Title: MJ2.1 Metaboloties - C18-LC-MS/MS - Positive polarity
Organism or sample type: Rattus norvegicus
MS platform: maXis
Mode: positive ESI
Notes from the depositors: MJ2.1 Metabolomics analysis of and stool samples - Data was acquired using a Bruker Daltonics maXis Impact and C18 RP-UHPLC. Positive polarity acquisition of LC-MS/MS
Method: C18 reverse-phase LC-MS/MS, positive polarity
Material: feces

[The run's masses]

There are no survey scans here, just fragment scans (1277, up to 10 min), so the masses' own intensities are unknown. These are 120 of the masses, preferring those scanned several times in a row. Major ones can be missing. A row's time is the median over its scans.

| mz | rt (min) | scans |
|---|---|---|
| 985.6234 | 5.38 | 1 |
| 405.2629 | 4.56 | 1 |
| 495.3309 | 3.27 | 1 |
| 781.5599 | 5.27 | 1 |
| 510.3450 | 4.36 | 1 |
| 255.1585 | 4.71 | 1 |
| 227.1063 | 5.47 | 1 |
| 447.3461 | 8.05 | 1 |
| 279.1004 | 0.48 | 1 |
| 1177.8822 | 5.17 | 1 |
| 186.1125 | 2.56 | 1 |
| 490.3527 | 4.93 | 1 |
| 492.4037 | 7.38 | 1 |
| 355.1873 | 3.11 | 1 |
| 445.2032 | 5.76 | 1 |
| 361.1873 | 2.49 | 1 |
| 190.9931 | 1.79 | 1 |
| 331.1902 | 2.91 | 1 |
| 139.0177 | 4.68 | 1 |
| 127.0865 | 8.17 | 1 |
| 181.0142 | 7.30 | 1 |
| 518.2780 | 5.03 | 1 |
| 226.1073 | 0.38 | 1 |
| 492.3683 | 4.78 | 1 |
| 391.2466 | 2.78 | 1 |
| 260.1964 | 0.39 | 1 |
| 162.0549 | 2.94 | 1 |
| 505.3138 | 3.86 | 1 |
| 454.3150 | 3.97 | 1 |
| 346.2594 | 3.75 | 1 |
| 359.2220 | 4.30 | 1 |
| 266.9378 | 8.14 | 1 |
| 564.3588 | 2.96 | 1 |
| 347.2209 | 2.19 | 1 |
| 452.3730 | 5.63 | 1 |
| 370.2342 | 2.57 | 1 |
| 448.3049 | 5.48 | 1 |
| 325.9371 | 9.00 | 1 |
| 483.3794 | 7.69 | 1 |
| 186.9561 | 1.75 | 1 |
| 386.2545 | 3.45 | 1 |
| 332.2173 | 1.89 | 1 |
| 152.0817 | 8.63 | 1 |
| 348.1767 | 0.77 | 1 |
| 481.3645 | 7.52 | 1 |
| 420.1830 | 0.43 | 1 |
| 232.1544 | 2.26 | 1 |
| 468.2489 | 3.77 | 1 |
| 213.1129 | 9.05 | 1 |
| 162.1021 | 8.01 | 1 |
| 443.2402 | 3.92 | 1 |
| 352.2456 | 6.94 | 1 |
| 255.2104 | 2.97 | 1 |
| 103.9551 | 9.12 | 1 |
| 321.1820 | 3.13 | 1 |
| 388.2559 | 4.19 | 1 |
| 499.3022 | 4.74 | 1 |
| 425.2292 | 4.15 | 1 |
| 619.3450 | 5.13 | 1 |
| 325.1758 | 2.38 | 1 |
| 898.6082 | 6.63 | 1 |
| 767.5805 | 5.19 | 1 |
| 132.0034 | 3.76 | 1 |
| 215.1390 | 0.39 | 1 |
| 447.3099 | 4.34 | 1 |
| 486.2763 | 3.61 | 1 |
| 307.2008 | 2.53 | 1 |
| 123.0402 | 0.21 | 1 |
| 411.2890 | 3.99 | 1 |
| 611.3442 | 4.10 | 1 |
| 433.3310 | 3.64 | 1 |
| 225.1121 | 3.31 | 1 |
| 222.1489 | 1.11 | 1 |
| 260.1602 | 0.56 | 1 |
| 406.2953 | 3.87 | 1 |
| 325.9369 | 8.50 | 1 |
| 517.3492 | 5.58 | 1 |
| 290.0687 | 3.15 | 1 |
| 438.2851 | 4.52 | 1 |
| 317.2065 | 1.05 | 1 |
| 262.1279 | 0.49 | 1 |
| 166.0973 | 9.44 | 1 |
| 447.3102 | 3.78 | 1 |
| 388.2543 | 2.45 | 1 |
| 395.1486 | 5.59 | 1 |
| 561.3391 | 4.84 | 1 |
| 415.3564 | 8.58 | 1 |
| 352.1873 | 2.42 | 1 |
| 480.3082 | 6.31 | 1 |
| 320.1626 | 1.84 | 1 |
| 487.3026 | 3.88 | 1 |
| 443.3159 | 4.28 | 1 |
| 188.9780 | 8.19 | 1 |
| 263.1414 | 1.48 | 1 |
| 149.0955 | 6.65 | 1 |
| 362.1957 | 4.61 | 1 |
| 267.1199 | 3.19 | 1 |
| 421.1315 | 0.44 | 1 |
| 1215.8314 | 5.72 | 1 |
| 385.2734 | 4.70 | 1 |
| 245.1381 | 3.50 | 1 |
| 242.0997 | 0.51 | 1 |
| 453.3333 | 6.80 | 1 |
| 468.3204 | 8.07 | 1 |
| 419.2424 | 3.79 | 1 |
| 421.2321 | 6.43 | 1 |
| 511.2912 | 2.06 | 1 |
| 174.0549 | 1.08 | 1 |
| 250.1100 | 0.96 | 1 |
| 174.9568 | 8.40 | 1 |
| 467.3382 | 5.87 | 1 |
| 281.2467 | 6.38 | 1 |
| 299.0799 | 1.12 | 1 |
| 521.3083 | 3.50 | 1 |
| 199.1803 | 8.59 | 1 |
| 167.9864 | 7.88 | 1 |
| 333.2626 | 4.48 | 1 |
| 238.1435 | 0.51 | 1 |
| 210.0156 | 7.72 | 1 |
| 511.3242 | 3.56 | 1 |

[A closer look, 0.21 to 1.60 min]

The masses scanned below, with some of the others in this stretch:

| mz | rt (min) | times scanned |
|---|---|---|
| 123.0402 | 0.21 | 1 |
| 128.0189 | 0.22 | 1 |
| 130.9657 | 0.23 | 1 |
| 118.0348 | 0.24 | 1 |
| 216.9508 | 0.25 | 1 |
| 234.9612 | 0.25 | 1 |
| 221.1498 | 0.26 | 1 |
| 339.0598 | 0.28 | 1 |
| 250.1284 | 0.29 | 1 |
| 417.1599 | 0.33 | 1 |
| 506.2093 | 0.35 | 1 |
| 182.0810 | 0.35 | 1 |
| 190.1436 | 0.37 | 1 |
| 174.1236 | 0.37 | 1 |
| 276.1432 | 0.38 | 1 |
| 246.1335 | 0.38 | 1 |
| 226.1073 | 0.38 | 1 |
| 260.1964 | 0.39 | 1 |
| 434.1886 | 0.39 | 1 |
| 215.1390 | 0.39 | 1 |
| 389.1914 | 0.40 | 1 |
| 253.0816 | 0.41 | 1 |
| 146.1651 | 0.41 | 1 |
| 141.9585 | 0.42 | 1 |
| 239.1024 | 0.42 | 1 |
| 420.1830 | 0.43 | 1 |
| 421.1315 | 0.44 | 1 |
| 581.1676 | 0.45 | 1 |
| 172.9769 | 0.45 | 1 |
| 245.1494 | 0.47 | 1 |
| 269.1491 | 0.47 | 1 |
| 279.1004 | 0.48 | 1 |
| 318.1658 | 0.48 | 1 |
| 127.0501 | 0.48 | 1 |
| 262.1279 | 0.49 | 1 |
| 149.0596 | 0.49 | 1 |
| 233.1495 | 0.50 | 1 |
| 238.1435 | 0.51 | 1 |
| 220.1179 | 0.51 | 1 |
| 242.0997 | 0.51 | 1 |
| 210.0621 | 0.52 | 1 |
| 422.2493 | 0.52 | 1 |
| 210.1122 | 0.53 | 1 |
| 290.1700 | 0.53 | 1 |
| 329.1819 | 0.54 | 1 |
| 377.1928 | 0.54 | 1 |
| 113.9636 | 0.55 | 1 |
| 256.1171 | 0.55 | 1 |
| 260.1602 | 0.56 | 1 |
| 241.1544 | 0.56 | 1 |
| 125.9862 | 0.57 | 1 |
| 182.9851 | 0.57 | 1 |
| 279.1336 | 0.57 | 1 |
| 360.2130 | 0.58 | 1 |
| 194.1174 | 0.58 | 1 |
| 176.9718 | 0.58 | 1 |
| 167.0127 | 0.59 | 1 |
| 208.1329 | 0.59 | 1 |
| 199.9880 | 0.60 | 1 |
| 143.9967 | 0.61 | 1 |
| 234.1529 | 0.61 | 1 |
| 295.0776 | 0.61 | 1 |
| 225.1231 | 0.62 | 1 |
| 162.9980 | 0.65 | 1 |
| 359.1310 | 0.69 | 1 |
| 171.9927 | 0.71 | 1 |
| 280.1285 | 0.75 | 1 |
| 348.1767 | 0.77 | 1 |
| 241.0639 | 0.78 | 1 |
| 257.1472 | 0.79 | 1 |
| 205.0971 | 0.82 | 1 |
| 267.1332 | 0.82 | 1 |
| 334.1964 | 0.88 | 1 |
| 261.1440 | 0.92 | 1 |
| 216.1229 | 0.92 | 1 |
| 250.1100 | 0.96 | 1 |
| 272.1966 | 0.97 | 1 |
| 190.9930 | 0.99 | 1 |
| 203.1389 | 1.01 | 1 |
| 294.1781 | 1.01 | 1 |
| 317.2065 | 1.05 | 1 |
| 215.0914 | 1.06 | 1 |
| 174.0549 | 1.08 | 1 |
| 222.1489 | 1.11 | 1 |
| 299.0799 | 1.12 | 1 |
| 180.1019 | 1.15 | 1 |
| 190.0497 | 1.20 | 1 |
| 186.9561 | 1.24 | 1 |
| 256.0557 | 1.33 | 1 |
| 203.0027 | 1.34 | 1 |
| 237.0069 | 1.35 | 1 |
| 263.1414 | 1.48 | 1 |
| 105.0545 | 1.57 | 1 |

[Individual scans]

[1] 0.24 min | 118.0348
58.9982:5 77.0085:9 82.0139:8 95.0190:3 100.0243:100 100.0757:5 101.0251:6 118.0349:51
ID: Probably not a sample metabolite as such: magnesium adduct ion, MgC2H8NO3+.

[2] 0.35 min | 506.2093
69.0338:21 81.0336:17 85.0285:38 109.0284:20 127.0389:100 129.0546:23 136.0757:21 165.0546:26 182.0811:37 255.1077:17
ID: Ion formula probably C18H36NO15+.
Annotated peaks:
  69.0338 C4H5O+
  81.0336 C5H5O+
  85.0285 C4H5O2+
  109.0284 C6H5O2+
  127.0389 C6H7O3+
  129.0546 C6H9O3+
  165.0546 C9H9O3+
  182.0811 C9H12NO3+
  255.1077 C9H19O8+

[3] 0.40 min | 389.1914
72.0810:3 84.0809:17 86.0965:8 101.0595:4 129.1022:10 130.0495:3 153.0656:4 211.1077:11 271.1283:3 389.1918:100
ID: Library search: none. Ranked ion formulas (unconfirmed): C17H29N2O8+, score 0.52. Assuming C17H29N2O8+: assigned product ions: 271.1283 C12H19N2O5+, 211.1077 C10H15N2O3+, 153.0656 C7H9N2O2+, 130.0495 C5H8NO3+, 129.1022 C6H13N2O+, 101.0595 C5H9O2+, 86.0965 C5H12N+, 84.0809 C5H10N+, 72.0810 C4H10N+.

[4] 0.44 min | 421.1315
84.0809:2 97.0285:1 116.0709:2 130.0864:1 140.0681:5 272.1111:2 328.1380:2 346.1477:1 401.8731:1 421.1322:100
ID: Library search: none. No confident formula. Fragments with one fitting formula: 130.0864 C6H12NO2+, 116.0709 C5H10NO2+, 97.0285 C5H5O2+, 84.0809 C5H10N+.

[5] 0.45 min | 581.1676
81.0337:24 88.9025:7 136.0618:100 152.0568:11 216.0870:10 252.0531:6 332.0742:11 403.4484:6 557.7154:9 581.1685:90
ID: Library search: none. No confident formula. Fragments with one fitting formula: 136.0618 C5H6N5+, 81.0337 C5H5O+.

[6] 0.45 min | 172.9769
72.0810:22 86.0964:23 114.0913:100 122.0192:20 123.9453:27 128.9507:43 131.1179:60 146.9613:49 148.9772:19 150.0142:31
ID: Reads as inorganic or metal-containing ion.

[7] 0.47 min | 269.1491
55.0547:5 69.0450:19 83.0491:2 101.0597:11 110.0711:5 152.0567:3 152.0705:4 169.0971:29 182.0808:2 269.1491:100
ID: Ion formula probably C13H21N2O4+. The call may need more than this one scan.
Annotated peaks:
  55.0547 C4H7+
  69.0450 C3H5N2+
  83.0491 C5H7O+
  101.0597 C5H9O2+
  152.0705 C8H10NO2+
  169.0971 C8H13N2O2+
  182.0808 C9H12NO3+ (C4H9NO lost)
  269.1491 C13H21N2O4+ (precursor)

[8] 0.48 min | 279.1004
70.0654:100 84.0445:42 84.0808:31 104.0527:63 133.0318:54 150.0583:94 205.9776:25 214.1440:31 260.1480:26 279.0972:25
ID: [M+H]+ of C10H18N2O5S; probably gamma-Glutamylmethionine, CSCCC(NC(=O)CCC(N)C(=O)O)C(=O)O or a near isomer.
Annotated peaks:
  70.0654 C4H8N+
  84.0445 C4H6NO+
  84.0808 C5H10N+
  104.0527 C4H10NS+
  133.0318 C5H9O2S+
  150.0583 C5H12NO2S+
Possible structures for C10H18N2O5S [M+H]+ (probability):
  gamma-Glutamylmethionine, CSCCC(NC(=O)CCC(N)C(=O)O)C(=O)O (0.48)
  not listed (0.52)

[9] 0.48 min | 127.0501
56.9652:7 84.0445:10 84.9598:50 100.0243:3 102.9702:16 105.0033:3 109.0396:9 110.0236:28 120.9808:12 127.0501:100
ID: [M+H]+ of C5H6N2O2, probably Thymine, Cc1cnc(O)nc1O.

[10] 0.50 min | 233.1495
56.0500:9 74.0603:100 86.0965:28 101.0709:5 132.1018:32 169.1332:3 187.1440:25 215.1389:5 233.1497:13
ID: Likely formula C10H20N2O4 ([M+H]+, ion C10H21N2O4+). Likely class: Carboxylic acids and derivatives.
Annotated peaks:
  56.0500 C3H6N+
  74.0603 C3H8NO+
  86.0965 C5H12N+
  101.0709 C4H9N2O+
  132.1018 C6H14NO2+
  187.1440 C9H19N2O2+ (CH2O2 lost)
  215.1389 C10H19N2O3+ (H2O lost)
  233.1497 C10H21N2O4+ (precursor)

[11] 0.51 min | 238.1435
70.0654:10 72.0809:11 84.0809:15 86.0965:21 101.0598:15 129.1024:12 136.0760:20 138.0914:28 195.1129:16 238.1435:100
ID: Ion formula probably C13H20NO3+.
Annotated peaks:
  70.0654 C4H8N+
  72.0809 C4H10N+
  84.0809 C5H10N+
  86.0965 C5H12N+
  101.0598 C5H9O2+
  136.0760 C8H10NO+
  138.0914 C8H12NO+
  238.1435 C13H20NO3+ (precursor)
Possible structures for C13H19NO3 [M+H]+ (probability):
  7-Angelylretronecine, CC=C(C)C(=O)OC1CCN2CC=C(CO)C12 (0.14)
  9-Isosenecioylretronecine, C=C(C)CC(=O)OCC1=CCN2CCC(O)C12 (0.08)
  CC=C(C)C(=O)OCC1=CCN2CC(O)CC12 (0.07)
  not listed (0.71)

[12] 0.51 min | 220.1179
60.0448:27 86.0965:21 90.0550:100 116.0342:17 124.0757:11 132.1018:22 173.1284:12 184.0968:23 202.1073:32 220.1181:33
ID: [M+H]+ of pantothenic acid (C9H17NO5); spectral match. CC(C)(CO)C(O)C(=O)NCCC(=O)O.
Annotated peaks:
  86.0965 C5H12N+
  90.0550 C3H8NO2+
  116.0342 C4H6NO3+ (*C(=O)NCCC(=O)O)
  124.0757 C7H10NO+
  184.0968 C9H14NO3+ (2 H2O lost)
  202.1073 C9H16NO4+ (H2O lost)
  220.1181 C9H18NO5+ (precursor)

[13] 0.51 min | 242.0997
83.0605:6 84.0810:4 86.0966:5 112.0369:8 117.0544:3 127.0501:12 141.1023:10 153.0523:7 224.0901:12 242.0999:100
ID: Appears at about the same time as scan 12, and together they fit one molecule, C9H17NO5, as [M+H]+ there and [M+Na]+ here. [M+Na]+ of C9H17NO5, probably pantothenic acid, CC(C)(CO)C(O)C(=O)NCCC(=O)O.
Annotated peaks:
  84.0810 C5H10N+
  86.0966 C5H12N+
  112.0369 C3H7NNaO2+
  117.0544 C5H9O3+
  153.0523 C6H10NaO3+ (C3H7NO2 lost)
  224.0901 C9H15NNaO4+ (H2O lost)
  242.0999 C9H17NNaO5+ (precursor)
Possible structures for C9H17NO5 [M+Na]+ (probability):
  pantothenic acid, CC(C)(CO)C(O)C(=O)NCCC(=O)O (0.73)
  not listed (0.27)

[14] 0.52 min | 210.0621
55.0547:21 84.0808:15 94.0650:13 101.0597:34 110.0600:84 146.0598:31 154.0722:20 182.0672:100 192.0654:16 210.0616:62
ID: Ion formula probably C7H8N5O3+. This ion alone may not settle the call.
Annotated peaks:
  55.0547 C4H7+
  154.0722 C5H8N5O+ (C2O2 lost)
  182.0672 C6H8N5O2+ (CO lost)
  210.0616 C7H8N5O3+ (precursor)

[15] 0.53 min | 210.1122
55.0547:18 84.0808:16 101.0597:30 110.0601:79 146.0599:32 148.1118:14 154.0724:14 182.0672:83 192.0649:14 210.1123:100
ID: Likely formula C11H15NO3 ([M+H]+, ion C11H16NO3+).
Annotated peaks:
  55.0547 C4H7+
  84.0808 C5H10N+
  101.0597 C5H9O2+
  110.0601 C6H8NO+
  146.0599 C9H8NO+
  148.1118 C10H14N+ (CH2O3 lost)
  210.1123 C11H16NO3+ (precursor)

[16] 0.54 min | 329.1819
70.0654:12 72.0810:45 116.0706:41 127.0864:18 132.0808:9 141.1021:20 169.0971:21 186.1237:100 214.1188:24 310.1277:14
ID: [M+H]+ of C14H24N4O5; a weak lead is Asn-Val-Pro, CC(C)C(NC(=O)C(N)CC(N)=O)C(=O)N1CCCC1C(=O)O or something close to it.
Annotated peaks:
  70.0654 C4H8N+
  72.0810 C4H10N+
  116.0706 C5H10NO2+
  127.0864 C6H11N2O+
  132.0808 C9H10N+
  141.1021 C7H13N2O+
  169.0971 C8H13N2O2+
  186.1237 C8H16N3O2+
  214.1188 C9H16N3O3+

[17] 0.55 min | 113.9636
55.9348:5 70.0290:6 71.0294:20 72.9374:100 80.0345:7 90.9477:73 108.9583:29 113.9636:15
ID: Probably not a sample metabolite as such: iron adduct ion, FeC2H4NO+.

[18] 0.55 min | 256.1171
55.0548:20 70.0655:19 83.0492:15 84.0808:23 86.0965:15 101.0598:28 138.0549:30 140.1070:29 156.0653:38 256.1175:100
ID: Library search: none. Ranked ion formulas (unconfirmed): C12H18NO5+, score 0.62. Assuming C12H18NO5+: fragments: 156.0653 C7H10NO3+, 140.1070 C8H14NO+, 138.0549 C7H8NO2+, 101.0598 C5H9O2+, 86.0965 C5H12N+, 84.0808 C5H10N+, 83.0492 C5H7O+, 70.0655 C4H8N+, 55.0548 C4H7+.

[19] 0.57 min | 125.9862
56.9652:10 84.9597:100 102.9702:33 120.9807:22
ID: Probably not a sample metabolite as such: calcium adduct ion, CaC3H4NO2+.

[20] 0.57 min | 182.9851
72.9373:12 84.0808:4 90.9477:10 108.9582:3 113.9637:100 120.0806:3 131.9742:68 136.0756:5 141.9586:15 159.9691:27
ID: Reads as inorganic or metal-containing ion.

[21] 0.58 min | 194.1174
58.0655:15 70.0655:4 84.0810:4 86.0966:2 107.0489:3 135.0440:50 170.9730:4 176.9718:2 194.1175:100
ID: [M]+ of C11H16NO2; best candidate, uncertain: (4-carboxyphenyl)methyl-trimethylazanium, C[N+](C)(C)Cc1ccc(C(=O)O)cc1.
Annotated peaks:
  58.0655 C3H8N+
  70.0655 C4H8N+
  84.0810 C5H10N+
  107.0489 C7H7O+ (C4H9NO lost)
  135.0440 C8H7O2+ (C3H9N lost)
  194.1175 C11H16NO2+ (precursor)
Possible structures for C11H16NO2 [M]+ (probability):
  (4-carboxyphenyl)methyl-trimethylazanium, C[N+](C)(C)Cc1ccc(C(=O)O)cc1 (0.55)
  (3-carboxyphenyl)methyl-trimethylazanium, C[N+](C)(C)Cc1cccc(C(=O)O)c1 (0.06)
  not listed (0.39)

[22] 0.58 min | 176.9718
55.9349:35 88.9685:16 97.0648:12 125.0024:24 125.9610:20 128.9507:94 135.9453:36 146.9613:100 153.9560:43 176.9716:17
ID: Reads as inorganic or metal-containing ion.

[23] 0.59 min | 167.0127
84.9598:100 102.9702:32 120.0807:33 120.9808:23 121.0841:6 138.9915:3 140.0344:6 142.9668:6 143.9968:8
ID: Probably not a sample metabolite as such: calcium adduct ion, CaC5H7N2O2+.

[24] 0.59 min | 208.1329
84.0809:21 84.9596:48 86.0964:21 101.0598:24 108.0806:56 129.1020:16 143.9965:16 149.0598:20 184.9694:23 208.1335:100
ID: Ion formula probably C12H18NO2+.
Annotated peaks:
  84.0809 C5H10N+
  86.0964 C5H12N+
  101.0598 C5H9O2+
  108.0806 C7H10N+
  149.0598 C9H9O2+ (C3H9N lost)
  208.1335 C12H18NO2+ (precursor)

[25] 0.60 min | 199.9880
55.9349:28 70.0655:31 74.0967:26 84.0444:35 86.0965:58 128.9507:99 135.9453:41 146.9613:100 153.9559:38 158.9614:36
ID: Reads as inorganic or metal-containing ion.

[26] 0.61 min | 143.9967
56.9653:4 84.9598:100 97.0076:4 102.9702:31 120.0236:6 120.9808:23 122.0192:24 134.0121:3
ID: Reads as inorganic or metal-containing ion.

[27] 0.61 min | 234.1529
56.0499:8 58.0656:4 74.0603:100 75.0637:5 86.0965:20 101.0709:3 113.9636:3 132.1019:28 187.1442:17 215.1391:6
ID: [M+H]+ of C10H20N2O4; a weak lead is Ile-Thr, CCC(C)C(N)C(=O)NC(C(=O)O)C(C)O or something close to it. Likely class: Carboxylic acids and derivatives. The selected precursor is its M+1 isotope peak.

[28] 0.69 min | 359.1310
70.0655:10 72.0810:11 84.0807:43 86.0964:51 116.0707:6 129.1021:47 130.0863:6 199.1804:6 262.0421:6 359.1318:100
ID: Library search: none. Ranked ion formulas (unconfirmed): C12H19N6O7+, score 0.22. Fragments with one fitting formula: 130.0863 C6H12NO2+, 129.1021 C6H13N2O+, 116.0707 C5H10NO2+, 86.0964 C5H12N+, 84.0807 C5H10N+, 72.0810 C4H10N+, 70.0655 C4H8N+.

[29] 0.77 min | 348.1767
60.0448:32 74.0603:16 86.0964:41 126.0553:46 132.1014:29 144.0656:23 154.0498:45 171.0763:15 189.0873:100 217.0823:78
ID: Likely formula C14H25N3O7 ([M+H]+, ion C14H26N3O7+).
Annotated peaks:
  60.0448 C2H6NO+
  74.0603 C3H8NO+
  86.0964 C5H12N+
  126.0553 C6H8NO2+
  132.1014 C6H14NO2+
  144.0656 C6H10NO3+
  154.0498 C7H8NO3+
  171.0763 C7H11N2O3+
  189.0873 C7H13N2O4+
  217.0823 C8H13N2O5+
Possible structures for C14H25N3O7 [M+H]+ (probability):
  Ser-Glu-Leu, CC(C)CC(NC(=O)C(CCC(=O)O)NC(=O)C(N)CO)C(=O)O (0.24)
  Ser-Glu-Ile, CCC(C)C(NC(=O)C(CCC(=O)O)NC(=O)C(N)CO)C(=O)O (0.07)
  not listed (0.69)

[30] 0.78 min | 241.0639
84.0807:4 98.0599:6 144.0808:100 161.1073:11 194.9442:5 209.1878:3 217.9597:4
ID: [M+H]+ of C10H12N2O3S, probably 2-(1H-indol-3-yl)ethylsulfamic acid, O=S(=O)(O)NCCc1c[nH]c2ccccc12.
Annotated peaks:
  98.0599 C5H8NO+
  144.0808 C10H10N+ (*CCc1c[nH]c2ccccc12)
  161.1073 C10H13N2+ (*NCCc1c[nH]c2ccccc12)
Possible structures for C10H12N2O3S [M+H]+ (probability):
  2-(1H-indol-3-yl)ethylsulfamic acid, O=S(=O)(O)NCCc1c[nH]c2ccccc12 (0.73)
  not listed (0.27)

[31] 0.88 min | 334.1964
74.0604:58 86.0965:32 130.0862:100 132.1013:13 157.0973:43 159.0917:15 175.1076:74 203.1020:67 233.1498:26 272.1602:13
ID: [M+H]+ of C14H27N3O6; a weak lead is Thr-Thr-Leu, CC(C)CC(NC(=O)C(NC(=O)C(N)C(C)O)C(C)O)C(=O)O or something close to it.
Annotated peaks:
  74.0604 C3H8NO+
  86.0965 C5H12N+
  130.0862 C6H12NO2+
  132.1013 C6H14NO2+
  157.0973 C7H13N2O2+
  159.0917 C10H11N2+
  175.1076 C7H15N2O3+
  203.1020 C8H15N2O4+
  233.1498 C10H21N2O4+
  272.1602 C12H22N3O4+ (C2H6O2 lost)
Possible structures for C14H27N3O6 [M+H]+ (probability):
  Thr-Thr-Leu, CC(C)CC(NC(=O)C(NC(=O)C(N)C(C)O)C(C)O)C(=O)O (0.15)
  Thr-Thr-Ile, CCC(C)C(NC(=O)C(NC(=O)C(N)C(C)O)C(C)O)C(=O)O (0.11)
  not listed (0.74)

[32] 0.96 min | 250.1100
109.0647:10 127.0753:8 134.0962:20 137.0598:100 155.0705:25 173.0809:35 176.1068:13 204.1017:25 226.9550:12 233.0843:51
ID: Likely formula C10H16O4S ([M+NH4]+, ion C10H20NO4S+).
Annotated peaks:
  109.0647 C7H9O+
  127.0753 C7H11O2+
  137.0598 C8H9O2+
  155.0705 C8H11O3+
  173.0809 C8H13O4+ (C2H7NS lost)
  233.0843 C10H17O4S+ (NH3 lost)

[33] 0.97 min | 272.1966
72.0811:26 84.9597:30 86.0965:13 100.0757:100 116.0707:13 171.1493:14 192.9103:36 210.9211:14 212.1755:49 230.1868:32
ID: [M+H]+ of C13H25N3O3; best candidate, uncertain: N-[4-[3-acetamidopropyl(acetyl)amino]butyl]acetamide, CC(=O)NCCCCN(CCCNC(C)=O)C(C)=O. Likely class: Carboxylic acids and derivatives.
Annotated peaks:
  72.0811 C4H10N+
  86.0965 C5H12N+
  100.0757 C5H10NO+
  116.0707 C5H10NO2+
  171.1493 C9H19N2O+
  212.1755 C11H22N3O+ (C2H4O2 lost)
  230.1868 C11H24N3O2+ (C2H2O lost)
Possible structures for C13H25N3O3 [M+H]+ (probability):
  N-[4-[3-acetamidopropyl(acetyl)amino]butyl]acetamide, CC(=O)NCCCCN(CCCNC(C)=O)C(C)=O (0.54)
  not listed (0.46)

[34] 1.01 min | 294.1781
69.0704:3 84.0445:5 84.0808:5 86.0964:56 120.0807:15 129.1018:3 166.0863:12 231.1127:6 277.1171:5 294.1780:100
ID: Comes out with scan 33, and together they fit one molecule, C13H25N3O3, as [M+H]+ there and [M+Na]+ here. [M+Na]+ of C13H25N3O3; best candidate, uncertain: N-[4-[3-acetamidopropyl(acetyl)amino]butyl]acetamide, CC(=O)NCCCCN(CCCNC(C)=O)C(C)=O. This ion alone may not settle the call.
Annotated peaks:
  69.0704 C5H9+
  84.0445 C4H6NO+
  84.0808 C5H10N+
  86.0964 C5H12N+
  120.0807 C8H10N+
  129.1018 C6H13N2O+
  166.0863 C9H12NO2+
  294.1780 C13H25N3NaO3+ (precursor)

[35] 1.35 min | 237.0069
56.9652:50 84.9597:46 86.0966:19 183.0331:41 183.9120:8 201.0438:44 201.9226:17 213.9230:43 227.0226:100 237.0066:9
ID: Probably not a sample metabolite as such: calcium adduct ion, CaC9H9O5+.

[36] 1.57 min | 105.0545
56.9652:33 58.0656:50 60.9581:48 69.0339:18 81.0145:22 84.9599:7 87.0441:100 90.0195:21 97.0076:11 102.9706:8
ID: Likely formula C4H8O3 ([M+H]+, ion C4H9O3+). Some main peaks are unassigned, so the spectrum may be mixed.

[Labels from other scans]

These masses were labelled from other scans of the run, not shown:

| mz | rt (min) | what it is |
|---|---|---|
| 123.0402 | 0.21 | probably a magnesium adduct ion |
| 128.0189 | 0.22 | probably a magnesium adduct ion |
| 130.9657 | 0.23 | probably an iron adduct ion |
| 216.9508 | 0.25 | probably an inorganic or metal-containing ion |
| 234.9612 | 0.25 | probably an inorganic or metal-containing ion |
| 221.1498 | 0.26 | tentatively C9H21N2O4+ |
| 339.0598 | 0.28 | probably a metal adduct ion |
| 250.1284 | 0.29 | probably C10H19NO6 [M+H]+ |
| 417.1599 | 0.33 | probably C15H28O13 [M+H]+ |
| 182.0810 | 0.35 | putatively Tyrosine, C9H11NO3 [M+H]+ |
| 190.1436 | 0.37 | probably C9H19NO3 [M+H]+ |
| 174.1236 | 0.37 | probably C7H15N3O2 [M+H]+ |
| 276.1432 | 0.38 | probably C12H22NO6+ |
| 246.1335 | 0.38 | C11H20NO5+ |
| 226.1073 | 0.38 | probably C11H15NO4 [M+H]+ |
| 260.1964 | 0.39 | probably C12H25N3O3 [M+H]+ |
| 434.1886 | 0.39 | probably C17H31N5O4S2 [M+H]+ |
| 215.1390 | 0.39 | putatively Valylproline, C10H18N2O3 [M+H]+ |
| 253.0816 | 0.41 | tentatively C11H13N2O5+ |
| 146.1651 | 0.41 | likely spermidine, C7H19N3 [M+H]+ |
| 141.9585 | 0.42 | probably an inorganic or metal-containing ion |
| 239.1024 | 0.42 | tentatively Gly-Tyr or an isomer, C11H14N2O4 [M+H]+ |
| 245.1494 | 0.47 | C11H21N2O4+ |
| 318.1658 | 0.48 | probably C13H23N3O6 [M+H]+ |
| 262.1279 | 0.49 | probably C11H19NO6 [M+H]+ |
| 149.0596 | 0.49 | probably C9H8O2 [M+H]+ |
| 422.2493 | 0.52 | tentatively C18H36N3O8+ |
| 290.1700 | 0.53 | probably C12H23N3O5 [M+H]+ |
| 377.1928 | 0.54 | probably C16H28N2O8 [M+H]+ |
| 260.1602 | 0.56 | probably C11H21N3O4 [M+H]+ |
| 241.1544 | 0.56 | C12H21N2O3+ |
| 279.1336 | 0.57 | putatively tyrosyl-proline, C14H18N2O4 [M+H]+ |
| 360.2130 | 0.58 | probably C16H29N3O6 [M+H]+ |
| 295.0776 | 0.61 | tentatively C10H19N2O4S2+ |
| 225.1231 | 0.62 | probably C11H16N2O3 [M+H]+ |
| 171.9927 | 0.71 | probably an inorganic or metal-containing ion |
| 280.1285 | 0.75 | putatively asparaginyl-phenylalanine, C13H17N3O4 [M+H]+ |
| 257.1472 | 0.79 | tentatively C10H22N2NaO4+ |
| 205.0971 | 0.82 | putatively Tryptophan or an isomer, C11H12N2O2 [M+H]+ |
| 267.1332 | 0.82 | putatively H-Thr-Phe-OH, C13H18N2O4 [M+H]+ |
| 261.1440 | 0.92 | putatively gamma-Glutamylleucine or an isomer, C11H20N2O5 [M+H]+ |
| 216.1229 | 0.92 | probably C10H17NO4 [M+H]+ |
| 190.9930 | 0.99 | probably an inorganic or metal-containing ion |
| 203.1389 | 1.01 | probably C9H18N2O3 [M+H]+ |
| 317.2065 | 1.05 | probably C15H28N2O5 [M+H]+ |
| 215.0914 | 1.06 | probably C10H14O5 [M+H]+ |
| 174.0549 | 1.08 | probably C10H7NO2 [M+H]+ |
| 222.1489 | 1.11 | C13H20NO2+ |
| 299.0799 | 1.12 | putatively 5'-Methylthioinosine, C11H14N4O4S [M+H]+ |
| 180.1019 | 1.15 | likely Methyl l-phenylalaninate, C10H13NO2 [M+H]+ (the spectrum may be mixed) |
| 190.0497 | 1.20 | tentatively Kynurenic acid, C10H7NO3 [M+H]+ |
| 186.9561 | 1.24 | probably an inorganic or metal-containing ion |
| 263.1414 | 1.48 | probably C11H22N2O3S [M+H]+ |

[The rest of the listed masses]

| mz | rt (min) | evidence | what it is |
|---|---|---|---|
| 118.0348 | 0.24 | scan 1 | probably a magnesium adduct ion |
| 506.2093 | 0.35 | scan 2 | tentatively C18H36NO15+ |
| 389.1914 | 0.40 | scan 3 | unknown |
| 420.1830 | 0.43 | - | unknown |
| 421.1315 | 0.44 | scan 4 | unknown |
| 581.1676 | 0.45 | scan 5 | unknown |
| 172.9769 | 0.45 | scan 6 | probably an inorganic or metal-containing ion |
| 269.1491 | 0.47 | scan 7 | tentatively C13H21N2O4+ |
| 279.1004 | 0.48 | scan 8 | likely gamma-Glutamylmethionine or an isomer, C10H18N2O5S [M+H]+ |
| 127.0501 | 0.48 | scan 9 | likely Thymine, C5H6N2O2 [M+H]+ |
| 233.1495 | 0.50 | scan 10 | probably C10H20N2O4 [M+H]+ |
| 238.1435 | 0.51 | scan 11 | tentatively C13H20NO3+ |
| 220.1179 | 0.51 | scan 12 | putatively pantothenic acid, C9H17NO5 [M+H]+ |
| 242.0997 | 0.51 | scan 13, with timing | probably [M+Na]+ of the molecule that gives 220.1179 (putatively pantothenic acid) |
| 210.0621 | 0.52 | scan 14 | tentatively C7H8N5O3+ |
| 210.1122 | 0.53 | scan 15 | probably C11H15NO3 [M+H]+ |
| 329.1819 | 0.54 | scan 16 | tentatively Asn-Val-Pro or an isomer, C14H24N4O5 [M+H]+ |
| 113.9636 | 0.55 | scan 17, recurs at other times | probably an iron adduct ion (perhaps background, or a peak's tail) |
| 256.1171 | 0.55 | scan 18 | unknown |
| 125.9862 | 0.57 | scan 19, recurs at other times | probably a calcium adduct ion (perhaps background, or a peak's tail) |
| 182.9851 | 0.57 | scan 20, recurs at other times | probably an inorganic or metal-containing ion (perhaps background, or a peak's tail) |
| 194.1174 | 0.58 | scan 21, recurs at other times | tentatively (4-carboxyphenyl)methyl-trimethylazanium, C11H16NO2 [M]+, usually a lab contaminant (perhaps background, or a peak's tail) |
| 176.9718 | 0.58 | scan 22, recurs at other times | probably an inorganic or metal-containing ion (perhaps background, or a peak's tail) |
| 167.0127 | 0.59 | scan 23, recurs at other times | probably a calcium adduct ion (perhaps background, or a peak's tail) |
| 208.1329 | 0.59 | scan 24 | tentatively C12H18NO2+ |
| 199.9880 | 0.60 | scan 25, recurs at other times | probably an inorganic or metal-containing ion (perhaps background, or a peak's tail) |
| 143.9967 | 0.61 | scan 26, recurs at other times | probably an inorganic or metal-containing ion (perhaps background, or a peak's tail) |
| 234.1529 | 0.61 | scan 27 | perhaps an isotope peak of C10H21N2O4+ |
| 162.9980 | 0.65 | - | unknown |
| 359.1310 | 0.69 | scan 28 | unknown |
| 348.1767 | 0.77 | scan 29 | probably C14H25N3O7 [M+H]+ |
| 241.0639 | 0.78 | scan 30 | likely 2-(1H-indol-3-yl)ethylsulfamic acid, C10H12N2O3S [M+H]+ |
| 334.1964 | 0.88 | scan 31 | tentatively Thr-Thr-Leu or an isomer, C14H27N3O6 [M+H]+ |
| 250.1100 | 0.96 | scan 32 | probably C10H16O4S [M+NH4]+ |
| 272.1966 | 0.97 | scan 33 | tentatively N-[4-[3-acetamidopropyl(acetyl)amino]butyl]acetamide, C13H25N3O3 [M+H]+ |
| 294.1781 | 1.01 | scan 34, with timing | probably [M+Na]+ of the molecule that gives 272.1966 (C13H25N3O3) |
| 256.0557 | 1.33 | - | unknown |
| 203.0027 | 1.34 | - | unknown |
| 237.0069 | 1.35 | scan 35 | probably a calcium adduct ion |
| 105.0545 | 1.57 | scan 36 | probably C4H8O3 [M+H]+ (the spectrum may be mixed) |

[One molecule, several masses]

- At 0.51 min, 2 masses probably come from one molecule, putatively pantothenic acid (C9H17NO5): 220.1179 [M+H]+ and 242.0997 [M+Na]+.
- At 0.97 min, 2 masses probably come from one molecule, tentatively N-[4-[3-acetamidopropyl(acetyl)amino]butyl]acetamide (C13H25N3O3): 272.1966 [M+H]+ and 294.1781 [M+Na]+.